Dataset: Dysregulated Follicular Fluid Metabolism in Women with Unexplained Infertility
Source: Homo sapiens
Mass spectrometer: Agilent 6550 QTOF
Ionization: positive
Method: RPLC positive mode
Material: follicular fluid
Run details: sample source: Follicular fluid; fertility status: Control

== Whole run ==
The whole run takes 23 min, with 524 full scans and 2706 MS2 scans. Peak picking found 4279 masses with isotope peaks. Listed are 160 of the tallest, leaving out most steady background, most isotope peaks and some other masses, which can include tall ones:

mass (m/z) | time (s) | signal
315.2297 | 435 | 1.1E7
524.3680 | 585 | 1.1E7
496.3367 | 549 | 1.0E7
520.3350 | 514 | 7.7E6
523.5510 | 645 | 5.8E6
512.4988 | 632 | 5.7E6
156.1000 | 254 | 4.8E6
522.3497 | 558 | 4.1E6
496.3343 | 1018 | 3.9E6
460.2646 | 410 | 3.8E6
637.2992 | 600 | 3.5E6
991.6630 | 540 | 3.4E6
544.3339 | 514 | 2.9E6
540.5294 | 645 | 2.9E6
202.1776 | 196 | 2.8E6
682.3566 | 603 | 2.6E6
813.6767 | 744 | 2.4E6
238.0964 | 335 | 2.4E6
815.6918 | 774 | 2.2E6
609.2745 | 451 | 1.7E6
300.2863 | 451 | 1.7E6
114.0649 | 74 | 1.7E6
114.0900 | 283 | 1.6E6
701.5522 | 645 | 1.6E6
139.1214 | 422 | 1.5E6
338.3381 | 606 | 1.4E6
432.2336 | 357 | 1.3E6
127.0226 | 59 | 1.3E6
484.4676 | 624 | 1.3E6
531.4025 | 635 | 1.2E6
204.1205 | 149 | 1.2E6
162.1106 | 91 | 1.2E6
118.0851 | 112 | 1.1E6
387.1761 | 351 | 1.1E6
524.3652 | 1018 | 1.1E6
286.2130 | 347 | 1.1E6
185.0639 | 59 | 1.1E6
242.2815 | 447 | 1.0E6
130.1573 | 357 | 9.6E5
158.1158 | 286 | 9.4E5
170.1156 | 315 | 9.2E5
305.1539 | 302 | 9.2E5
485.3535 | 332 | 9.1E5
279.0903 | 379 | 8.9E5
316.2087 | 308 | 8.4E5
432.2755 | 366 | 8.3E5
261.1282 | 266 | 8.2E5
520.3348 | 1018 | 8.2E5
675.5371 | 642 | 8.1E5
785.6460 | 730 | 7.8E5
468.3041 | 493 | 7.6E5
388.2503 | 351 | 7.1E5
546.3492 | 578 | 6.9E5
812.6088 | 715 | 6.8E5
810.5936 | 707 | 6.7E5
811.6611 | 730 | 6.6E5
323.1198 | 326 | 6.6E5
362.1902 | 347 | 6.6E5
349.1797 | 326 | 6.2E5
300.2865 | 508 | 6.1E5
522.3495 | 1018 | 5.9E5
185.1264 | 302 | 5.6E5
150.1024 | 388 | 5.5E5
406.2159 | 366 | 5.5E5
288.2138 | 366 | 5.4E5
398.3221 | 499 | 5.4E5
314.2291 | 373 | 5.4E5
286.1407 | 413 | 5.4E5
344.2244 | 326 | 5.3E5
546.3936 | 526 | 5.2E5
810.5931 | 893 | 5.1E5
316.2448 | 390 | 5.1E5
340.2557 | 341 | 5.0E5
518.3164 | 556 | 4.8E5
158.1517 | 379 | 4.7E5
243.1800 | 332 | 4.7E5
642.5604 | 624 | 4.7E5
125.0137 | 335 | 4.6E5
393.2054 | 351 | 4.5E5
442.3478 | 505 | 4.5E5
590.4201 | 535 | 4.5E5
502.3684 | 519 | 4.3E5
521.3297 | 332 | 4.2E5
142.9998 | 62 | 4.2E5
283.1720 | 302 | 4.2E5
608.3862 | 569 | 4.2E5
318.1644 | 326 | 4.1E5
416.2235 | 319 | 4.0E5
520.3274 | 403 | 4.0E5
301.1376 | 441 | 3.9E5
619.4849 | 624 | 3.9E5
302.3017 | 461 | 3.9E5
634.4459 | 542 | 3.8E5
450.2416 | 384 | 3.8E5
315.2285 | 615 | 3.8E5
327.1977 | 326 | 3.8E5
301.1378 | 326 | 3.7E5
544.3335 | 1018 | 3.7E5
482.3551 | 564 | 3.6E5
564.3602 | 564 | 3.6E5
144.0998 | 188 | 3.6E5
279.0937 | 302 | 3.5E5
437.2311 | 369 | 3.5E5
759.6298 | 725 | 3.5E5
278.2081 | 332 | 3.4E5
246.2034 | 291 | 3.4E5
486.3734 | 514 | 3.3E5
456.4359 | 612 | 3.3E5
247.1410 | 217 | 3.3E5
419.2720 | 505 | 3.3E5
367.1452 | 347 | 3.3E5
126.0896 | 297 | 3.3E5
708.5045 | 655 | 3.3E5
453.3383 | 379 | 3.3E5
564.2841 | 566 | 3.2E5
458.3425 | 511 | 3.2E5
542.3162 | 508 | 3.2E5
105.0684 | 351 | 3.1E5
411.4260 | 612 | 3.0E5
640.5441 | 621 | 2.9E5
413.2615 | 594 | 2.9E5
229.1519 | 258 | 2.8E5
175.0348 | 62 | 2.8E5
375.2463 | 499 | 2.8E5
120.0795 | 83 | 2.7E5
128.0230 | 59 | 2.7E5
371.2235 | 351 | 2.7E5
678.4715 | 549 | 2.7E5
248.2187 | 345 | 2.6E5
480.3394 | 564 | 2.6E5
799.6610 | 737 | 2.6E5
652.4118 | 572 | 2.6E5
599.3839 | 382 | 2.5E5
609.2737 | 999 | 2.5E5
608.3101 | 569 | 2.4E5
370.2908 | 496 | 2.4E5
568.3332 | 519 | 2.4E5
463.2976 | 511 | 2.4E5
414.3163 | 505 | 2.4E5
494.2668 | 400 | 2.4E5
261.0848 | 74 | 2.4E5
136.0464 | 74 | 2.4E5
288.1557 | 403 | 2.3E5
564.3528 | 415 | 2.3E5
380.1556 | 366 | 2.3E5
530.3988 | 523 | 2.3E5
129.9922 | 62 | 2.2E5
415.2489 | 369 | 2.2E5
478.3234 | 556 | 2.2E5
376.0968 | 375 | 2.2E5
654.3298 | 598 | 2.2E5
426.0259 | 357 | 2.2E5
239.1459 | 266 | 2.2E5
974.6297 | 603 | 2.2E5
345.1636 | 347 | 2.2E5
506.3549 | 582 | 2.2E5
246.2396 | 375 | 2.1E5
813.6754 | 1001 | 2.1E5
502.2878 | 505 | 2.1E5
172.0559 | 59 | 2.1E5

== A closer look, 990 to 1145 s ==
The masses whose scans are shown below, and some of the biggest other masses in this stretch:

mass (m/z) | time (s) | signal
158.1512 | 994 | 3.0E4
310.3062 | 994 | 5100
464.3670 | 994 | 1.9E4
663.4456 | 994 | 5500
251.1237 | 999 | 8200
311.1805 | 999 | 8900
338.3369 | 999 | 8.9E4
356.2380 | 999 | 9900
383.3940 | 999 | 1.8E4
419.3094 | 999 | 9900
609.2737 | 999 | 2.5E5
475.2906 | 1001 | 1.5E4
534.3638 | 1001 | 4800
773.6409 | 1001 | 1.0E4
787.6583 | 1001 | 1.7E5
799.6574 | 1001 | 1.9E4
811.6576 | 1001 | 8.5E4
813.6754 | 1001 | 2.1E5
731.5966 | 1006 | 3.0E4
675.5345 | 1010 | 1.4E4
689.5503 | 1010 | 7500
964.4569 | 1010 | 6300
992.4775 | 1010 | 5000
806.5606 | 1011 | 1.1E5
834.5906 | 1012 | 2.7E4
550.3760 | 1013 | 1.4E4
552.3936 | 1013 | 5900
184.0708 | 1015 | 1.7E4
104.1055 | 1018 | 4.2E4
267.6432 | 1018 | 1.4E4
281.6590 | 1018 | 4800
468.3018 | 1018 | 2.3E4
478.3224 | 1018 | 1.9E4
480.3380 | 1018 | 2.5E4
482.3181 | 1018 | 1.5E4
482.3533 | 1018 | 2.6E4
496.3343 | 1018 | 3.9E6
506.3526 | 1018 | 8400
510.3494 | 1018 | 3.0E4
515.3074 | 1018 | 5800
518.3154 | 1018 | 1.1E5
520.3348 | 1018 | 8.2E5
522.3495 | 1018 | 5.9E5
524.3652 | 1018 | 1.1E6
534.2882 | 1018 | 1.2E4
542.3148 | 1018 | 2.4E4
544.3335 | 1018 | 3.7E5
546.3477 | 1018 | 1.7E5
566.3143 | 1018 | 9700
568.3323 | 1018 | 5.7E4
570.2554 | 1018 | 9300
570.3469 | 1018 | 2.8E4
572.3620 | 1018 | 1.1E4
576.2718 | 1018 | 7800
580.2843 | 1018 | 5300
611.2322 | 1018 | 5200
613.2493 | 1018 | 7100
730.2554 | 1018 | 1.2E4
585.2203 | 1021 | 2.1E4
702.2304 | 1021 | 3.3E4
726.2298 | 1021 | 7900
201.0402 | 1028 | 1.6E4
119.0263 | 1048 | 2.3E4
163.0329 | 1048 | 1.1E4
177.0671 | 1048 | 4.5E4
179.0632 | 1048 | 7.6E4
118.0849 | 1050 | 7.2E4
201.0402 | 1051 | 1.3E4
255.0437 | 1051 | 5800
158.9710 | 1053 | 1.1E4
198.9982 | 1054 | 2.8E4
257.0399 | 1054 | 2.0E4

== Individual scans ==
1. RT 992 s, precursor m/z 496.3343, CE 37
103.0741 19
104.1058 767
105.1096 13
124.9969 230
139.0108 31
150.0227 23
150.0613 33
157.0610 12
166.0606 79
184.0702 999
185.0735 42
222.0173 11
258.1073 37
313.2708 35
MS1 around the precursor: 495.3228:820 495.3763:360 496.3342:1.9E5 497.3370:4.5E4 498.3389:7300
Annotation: LPC 16:0, C24H50NO7P, [M+H]+; lysophosphatidylcholine by its class-specific fragments. The spectrum gives chain length, not branching or attachment site.
Fragment ions: 104.1058 = C5H14NO+; 166.0606 = C5H13NO3P+

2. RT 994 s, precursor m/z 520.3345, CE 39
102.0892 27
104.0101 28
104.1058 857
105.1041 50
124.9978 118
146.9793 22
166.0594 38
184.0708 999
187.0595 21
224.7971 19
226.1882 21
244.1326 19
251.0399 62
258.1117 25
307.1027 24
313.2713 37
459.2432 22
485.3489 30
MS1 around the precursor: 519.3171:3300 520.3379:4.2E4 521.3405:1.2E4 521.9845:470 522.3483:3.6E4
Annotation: Ion C26H51NO7P+, likely [M+H]+ of C26H50NO7P; structure open.
Fragment ions: 104.1058 = C5H14NO+; 184.0708 = C5H15NO4P+

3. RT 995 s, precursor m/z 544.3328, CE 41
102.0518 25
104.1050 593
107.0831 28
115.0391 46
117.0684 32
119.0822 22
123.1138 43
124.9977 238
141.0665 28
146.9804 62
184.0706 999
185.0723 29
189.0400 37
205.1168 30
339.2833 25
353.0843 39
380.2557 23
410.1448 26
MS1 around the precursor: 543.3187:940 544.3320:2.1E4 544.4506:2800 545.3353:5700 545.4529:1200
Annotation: Best ion formula, uncertain: C28H51NO7P+. Class: Glycerophospholipids. A better scan would help confirm this.

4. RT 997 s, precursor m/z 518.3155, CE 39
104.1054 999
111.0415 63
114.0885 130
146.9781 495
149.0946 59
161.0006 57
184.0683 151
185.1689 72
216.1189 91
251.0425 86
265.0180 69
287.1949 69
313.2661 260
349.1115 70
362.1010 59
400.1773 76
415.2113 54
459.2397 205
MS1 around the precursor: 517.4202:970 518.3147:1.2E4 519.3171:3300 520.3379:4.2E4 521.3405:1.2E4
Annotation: Comes out with scan 1, and the two masses fit one molecule, C24H50NO7P, as [M+H]+ there and [M+Na]+ here. Tentatively the lipid LPC 16:0 (C24H50NO7P, [M+Na]+).
Fragment ions: 104.1054 = C5H14NO+; 111.0415 = C4H8NaO2+; 149.0946 = C10H13O+; 216.1189 = C8H19NNaO4+

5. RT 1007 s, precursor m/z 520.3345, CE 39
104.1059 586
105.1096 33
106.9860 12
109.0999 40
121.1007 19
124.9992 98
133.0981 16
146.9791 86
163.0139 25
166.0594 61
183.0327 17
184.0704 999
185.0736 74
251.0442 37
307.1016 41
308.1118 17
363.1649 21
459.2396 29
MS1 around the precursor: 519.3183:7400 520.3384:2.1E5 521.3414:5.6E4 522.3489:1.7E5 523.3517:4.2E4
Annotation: Ion C26H51NO7P+, likely [M+H]+ of C26H50NO7P; structure open. Class: Glycerophospholipids.
Fragment ions: 104.1059 = C5H14NO+; 109.0999 = C8H13+; 124.9992 = C2H6O4P+

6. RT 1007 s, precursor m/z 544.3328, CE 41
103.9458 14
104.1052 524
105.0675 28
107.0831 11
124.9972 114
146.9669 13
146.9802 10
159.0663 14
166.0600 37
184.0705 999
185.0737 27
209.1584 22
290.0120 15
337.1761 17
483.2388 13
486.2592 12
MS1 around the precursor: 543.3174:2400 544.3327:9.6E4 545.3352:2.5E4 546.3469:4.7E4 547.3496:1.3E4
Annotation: Probably LPC 20:4, C28H50NO7P, as [M+H]+.
Fragment ions: 104.1052 = C5H14NO+

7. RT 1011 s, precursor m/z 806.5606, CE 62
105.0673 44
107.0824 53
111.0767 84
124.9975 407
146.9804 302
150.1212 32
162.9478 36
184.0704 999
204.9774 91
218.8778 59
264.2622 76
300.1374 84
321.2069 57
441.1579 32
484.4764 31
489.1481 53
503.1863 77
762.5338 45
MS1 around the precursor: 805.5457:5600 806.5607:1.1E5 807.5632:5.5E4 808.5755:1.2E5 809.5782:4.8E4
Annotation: The ion is C46H81NO8P+. A better scan would help confirm this.

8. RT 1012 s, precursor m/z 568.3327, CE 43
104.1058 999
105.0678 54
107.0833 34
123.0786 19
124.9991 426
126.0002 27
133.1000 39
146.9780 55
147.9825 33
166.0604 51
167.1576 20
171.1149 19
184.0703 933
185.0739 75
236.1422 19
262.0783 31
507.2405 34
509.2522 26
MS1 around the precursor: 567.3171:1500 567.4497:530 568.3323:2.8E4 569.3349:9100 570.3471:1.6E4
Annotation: Ion C30H51NO7P+, likely [M+H]+ of C30H50NO7P; structure open.
Fragment ions: 104.1058 = C5H14NO+; 124.9991 = C2H6O4P+; 166.0604 = C5H13NO3P+

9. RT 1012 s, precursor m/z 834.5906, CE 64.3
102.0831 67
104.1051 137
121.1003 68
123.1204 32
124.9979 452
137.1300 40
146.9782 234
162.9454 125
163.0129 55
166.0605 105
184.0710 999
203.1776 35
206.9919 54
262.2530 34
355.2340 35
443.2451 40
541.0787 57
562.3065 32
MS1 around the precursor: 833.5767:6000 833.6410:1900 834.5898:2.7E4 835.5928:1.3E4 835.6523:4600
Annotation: Probably PC 40:6, C48H84NO8P, as [M+H]+.
Fragment ions: 121.1003 = C9H13+; 124.9979 = C2H6O4P+; 166.0605 = C5H13NO3P+; 184.0710 = C5H15NO4P+

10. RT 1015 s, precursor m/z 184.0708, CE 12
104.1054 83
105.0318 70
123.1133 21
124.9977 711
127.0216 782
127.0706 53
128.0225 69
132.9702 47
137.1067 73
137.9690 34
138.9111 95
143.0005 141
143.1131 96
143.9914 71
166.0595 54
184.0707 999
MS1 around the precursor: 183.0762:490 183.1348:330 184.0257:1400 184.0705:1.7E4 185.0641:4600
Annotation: The ion is C5H15NO4P+. Possibly formed in the source. Some main peaks are unassigned, so the spectrum may be mixed.

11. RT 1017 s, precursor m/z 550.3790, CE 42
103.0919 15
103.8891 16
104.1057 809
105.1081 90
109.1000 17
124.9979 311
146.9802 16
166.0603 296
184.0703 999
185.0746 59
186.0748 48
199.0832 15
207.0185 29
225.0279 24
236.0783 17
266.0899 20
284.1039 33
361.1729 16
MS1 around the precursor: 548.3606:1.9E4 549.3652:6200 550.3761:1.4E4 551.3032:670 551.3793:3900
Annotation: The ion is C28H57NO7P+. Class: Glycerophospholipids.
Fragment ions: 104.1057 = C5H14NO+; 124.9979 = C2H6O4P+; 166.0603 = C9H10O3+•

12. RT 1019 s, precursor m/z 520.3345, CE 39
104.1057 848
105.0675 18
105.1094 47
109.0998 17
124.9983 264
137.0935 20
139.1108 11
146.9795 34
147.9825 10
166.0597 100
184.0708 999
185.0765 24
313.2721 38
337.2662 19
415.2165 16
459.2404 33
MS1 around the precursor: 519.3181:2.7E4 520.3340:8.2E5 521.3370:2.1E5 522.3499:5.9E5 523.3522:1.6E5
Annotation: Ion C26H51NO7P+, likely [M+H]+ of C26H50NO7P; structure open.
Fragment ions: 104.1057 = C5H14NO+; 124.9983 = C2H6O4P+; 184.0708 = C5H15NO4P+

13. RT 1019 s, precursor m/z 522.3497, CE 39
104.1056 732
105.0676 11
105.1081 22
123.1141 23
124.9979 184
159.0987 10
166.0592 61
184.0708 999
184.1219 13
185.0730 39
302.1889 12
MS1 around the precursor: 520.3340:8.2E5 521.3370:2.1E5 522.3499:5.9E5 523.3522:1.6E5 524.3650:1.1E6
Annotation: LPC 18:1, C26H52NO7P, [M+H]+; lysophosphatidylcholine by its class-specific fragments.
Fragment ions: 104.1056 = C5H14NO+; 124.9979 = C2H6O4P+; 184.0708 = C5H15NO4P+

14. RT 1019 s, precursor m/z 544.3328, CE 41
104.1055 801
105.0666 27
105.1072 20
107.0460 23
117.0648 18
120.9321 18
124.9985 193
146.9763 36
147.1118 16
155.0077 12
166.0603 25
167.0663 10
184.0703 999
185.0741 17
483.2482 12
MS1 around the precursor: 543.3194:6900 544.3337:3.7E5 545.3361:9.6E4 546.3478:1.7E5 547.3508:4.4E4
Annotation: Elutes with scan 13, and the two masses fit one molecule, C26H52NO7P, as [M+H]+ there and [M+Na]+ here. That would make the ion C26H52NNaO7P+.

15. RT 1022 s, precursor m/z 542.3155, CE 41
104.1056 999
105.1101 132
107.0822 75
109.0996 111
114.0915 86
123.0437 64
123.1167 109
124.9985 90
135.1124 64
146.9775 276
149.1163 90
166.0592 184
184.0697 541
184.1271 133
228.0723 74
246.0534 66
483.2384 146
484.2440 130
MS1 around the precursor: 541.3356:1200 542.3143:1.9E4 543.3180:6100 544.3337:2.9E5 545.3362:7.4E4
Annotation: This mass peaks at the same time as that of scan 2, and together they fit one molecule, C26H50NO7P, as [M+H]+ there and [M+Na]+ here. Probably LPC 18:2, C26H50NO7P, as [M+Na]+. Another ion of the same compound would help confirm this.
Fragment ions: 104.1056 = C5H14NO+; 109.0996 = C8H13+; 123.0437 = C7H7O2+; 123.1167 = C9H15+; 149.1163 = C7H17O3+

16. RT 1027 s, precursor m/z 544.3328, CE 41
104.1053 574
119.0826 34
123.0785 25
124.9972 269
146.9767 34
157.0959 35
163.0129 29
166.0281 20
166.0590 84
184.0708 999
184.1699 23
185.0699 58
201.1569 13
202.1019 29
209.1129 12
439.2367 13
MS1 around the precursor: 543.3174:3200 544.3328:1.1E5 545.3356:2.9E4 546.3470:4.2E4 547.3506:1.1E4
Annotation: Elutes with scan 13, and together they fit one molecule, C26H52NO7P, as [M+H]+ there and [M+Na]+ here. So this ion is probably C26H52NNaO7P+.
Fragment ions: 104.1053 = C5H14NO+

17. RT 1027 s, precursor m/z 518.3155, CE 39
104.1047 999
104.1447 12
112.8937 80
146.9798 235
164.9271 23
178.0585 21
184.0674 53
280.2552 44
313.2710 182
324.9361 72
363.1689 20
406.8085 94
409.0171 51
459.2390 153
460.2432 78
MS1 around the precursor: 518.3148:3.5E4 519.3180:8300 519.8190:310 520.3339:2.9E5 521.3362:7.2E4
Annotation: This mass peaks at the same time as that of scan 1, and the two masses fit one molecule, C24H50NO7P, as [M+H]+ there and [M+Na]+ here. The ion is then C24H50NNaO7P+.

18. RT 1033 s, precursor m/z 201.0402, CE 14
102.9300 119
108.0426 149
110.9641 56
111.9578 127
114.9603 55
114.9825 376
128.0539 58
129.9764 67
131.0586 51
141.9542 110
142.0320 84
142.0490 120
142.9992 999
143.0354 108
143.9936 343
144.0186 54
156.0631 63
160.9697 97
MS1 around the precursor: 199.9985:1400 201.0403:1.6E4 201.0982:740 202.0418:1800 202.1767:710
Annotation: No confident match or formula.

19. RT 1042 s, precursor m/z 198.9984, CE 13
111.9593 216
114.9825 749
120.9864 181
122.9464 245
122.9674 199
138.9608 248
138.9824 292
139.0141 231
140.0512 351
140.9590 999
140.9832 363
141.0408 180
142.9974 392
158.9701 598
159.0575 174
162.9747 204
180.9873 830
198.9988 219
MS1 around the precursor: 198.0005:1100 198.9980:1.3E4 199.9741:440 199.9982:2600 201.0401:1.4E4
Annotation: Likely inorganic or metal-containing ion. A better scan would help confirm this.

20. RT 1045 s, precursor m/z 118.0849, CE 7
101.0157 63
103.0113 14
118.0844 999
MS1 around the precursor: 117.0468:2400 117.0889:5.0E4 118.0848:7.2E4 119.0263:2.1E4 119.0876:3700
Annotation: The ion is C5H12NO2+. A better scan would help confirm this.

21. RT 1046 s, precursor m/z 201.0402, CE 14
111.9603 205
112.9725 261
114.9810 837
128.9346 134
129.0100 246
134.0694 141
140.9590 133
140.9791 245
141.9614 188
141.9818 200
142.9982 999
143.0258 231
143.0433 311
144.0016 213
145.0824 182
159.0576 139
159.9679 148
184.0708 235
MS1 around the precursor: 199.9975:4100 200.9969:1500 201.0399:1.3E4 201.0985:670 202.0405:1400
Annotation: No confident match or formula.

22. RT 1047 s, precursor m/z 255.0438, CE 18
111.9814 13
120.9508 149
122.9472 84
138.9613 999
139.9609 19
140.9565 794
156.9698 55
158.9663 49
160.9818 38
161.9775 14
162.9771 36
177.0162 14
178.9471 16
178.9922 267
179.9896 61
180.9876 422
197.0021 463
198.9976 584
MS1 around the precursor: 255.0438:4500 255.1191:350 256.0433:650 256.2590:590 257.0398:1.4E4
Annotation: Formula candidates: C7H15N2O4S2+ 0.18.

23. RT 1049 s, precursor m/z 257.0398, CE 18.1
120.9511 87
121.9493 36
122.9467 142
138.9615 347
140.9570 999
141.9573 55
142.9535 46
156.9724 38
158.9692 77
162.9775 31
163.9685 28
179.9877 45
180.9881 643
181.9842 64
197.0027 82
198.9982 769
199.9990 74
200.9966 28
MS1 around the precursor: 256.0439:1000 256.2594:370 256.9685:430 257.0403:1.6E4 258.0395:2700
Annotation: Formula candidates: C7H14O8P+ 0.44; C10H13N2O2S2+ 0.29.

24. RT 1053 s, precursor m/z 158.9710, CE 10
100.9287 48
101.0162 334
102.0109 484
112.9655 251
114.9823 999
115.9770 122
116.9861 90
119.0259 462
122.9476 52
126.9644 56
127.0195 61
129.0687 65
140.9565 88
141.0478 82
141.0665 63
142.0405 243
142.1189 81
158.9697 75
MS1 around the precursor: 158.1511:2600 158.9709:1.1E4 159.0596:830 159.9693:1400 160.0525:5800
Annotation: Losses from the precursor: CO2 to 114.9823, CH2O2 to 112.9655.

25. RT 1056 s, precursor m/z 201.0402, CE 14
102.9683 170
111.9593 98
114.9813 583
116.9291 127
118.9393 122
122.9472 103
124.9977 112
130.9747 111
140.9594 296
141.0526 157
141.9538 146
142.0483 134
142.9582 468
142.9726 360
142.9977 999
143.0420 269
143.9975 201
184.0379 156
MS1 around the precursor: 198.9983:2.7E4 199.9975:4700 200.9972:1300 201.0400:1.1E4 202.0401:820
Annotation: No confident match or formula.

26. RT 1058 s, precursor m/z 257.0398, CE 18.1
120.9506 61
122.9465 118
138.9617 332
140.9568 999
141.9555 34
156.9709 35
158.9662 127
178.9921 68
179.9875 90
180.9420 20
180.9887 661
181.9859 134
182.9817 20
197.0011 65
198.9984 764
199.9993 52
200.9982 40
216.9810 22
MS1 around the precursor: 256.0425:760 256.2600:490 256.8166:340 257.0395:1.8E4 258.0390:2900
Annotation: Formula candidates: C7H14O8P+ 0.50. If C7H14O8P+: fragments: 198.9984 C4H8O7P+, 180.9887 C4H6O6P+, 140.9568 CH2O6P+, 122.9465 CO5P+.

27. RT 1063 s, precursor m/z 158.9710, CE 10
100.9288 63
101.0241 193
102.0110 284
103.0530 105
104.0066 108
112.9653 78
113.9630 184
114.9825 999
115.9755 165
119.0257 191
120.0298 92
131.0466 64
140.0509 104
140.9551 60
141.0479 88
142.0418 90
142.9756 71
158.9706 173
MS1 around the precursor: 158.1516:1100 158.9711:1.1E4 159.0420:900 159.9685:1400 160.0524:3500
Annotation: Losses from the precursor: CO2 to 114.9825.

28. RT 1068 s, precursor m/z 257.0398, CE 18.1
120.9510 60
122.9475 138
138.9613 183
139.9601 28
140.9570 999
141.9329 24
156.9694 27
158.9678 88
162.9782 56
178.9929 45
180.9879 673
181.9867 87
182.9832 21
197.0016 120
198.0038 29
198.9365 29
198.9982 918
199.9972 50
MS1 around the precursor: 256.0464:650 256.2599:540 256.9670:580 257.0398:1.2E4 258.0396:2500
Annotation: Formula candidates: C7H14O8P+ 0.54. If C7H14O8P+: assigned ions: 198.9982 C4H8O7P+, 180.9879 C4H6O6P+, 162.9782 C4H4O5P+, 158.9678 CH4O7P+, 140.9570 CH2O6P+, 122.9475 CO5P+.

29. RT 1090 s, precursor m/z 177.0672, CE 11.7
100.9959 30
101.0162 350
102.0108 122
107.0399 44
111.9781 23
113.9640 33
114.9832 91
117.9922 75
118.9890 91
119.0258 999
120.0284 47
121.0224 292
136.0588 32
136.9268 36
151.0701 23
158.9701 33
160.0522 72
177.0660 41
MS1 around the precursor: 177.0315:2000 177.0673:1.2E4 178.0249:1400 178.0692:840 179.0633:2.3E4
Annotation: Formula candidates: C6H13N2O2S+ 0.33.

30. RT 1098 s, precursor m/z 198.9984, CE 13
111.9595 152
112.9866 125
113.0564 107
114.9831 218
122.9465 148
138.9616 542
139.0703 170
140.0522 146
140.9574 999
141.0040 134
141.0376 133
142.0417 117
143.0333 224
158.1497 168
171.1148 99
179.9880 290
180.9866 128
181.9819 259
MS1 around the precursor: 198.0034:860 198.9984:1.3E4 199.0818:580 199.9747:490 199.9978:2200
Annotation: Best ion formula, uncertain: C4H8O7P+. Some main peaks are unassigned, so the spectrum may be mixed.

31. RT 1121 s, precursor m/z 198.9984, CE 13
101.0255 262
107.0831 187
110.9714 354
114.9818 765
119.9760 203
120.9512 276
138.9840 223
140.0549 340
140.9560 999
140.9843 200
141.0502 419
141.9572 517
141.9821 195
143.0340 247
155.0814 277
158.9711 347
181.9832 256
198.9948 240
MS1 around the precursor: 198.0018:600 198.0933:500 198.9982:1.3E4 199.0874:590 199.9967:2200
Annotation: Losses from the precursor: C6H6 to 120.9512.

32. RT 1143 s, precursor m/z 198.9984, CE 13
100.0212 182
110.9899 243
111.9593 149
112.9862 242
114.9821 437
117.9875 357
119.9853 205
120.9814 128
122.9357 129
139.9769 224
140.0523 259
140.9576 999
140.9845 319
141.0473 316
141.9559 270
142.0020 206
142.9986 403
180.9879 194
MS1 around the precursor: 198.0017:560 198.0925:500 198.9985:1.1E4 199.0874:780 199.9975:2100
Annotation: Best ion formula, uncertain: C4H8O7P+. Some main peaks are unassigned, so the spectrum may be mixed.

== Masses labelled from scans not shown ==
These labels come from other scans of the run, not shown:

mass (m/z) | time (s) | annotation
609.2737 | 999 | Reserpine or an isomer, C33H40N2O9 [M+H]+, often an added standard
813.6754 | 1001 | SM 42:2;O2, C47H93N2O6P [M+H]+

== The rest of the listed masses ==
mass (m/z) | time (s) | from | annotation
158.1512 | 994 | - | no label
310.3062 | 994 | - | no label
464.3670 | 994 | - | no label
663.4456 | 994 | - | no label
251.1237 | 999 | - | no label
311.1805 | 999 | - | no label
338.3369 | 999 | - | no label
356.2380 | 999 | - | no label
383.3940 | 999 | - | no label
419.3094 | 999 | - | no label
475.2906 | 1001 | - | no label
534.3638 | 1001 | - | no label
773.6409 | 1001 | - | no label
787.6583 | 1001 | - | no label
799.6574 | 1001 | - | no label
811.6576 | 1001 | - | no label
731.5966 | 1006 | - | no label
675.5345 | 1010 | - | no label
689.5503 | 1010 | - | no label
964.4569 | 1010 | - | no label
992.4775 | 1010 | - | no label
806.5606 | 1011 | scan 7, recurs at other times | probably C46H81NO8P+ (perhaps background, or a peak's tail)
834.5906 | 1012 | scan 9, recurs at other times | likely PC 40:6, C48H84NO8P [M+H]+ (perhaps background, or a peak's tail)
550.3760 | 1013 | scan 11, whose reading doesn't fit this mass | no label
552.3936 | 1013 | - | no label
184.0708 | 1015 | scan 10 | probably C5H15NO4P+ (the spectrum may be mixed)
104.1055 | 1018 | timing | probably an in-source fragment of the molecule that gives 496.3343 (LPC 16:0)
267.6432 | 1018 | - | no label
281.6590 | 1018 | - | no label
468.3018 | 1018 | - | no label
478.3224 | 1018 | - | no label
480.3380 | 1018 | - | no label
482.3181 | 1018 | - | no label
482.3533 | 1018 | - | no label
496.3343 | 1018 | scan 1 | LPC 16:0, C24H50NO7P [M+H]+
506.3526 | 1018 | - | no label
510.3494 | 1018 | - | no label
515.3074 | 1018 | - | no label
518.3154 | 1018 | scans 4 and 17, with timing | probably [M+Na]+ of the molecule that gives 496.3343 (LPC 16:0)
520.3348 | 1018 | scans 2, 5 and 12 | probably C26H50NO7P [M+H]+
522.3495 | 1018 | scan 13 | LPC 18:1, C26H52NO7P [M+H]+
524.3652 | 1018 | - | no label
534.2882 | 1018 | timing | probably [M+K]+ of the molecule that gives 496.3343 (LPC 16:0)
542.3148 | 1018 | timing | probably [M+Na]+ of the molecule that gives 520.3348 (C26H50NO7P)
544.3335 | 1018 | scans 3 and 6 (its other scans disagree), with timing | likely LPC 20:4, C28H50NO7P [M+H]+, though it may just be [M+Na]+ of the molecule that gives 522.3495 (LPC 18:1)
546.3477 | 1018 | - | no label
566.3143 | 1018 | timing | probably [M+2Na-H]+ of the molecule that gives 522.3495 (LPC 18:1)
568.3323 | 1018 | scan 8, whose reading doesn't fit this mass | no label
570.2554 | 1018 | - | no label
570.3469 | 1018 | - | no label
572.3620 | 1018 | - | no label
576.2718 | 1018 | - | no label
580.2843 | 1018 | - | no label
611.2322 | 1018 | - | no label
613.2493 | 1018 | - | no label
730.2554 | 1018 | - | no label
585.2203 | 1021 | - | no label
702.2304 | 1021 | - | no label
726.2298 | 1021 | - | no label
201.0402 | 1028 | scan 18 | no label
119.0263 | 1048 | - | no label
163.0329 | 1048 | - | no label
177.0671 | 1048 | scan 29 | no label
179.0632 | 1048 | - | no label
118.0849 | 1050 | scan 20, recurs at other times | probably C5H12NO2+ (perhaps background, or a peak's tail)
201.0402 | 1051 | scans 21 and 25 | no label
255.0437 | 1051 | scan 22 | no label
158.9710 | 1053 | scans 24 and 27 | no label
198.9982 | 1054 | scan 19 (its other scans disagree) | probably an inorganic or metal-containing ion
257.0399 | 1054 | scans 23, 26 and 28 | no label

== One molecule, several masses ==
- At 1018 s, 4 masses probably come from one molecule, LPC 16:0 (C24H50NO7P): 496.3343 [M+H]+, 518.3154 [M+Na]+, 534.2882 [M+K]+ and 104.1055 fragment.
- At 1018 s, 2 masses probably come from one molecule, LPC 18:1 (C26H52NO7P): 522.3495 [M+H]+ and 566.3143 [M+2Na-H]+.
- At 1018 s, 2 masses probably come from one molecule, C26H50NO7P: 520.3348 [M+H]+ and 542.3148 [M+Na]+.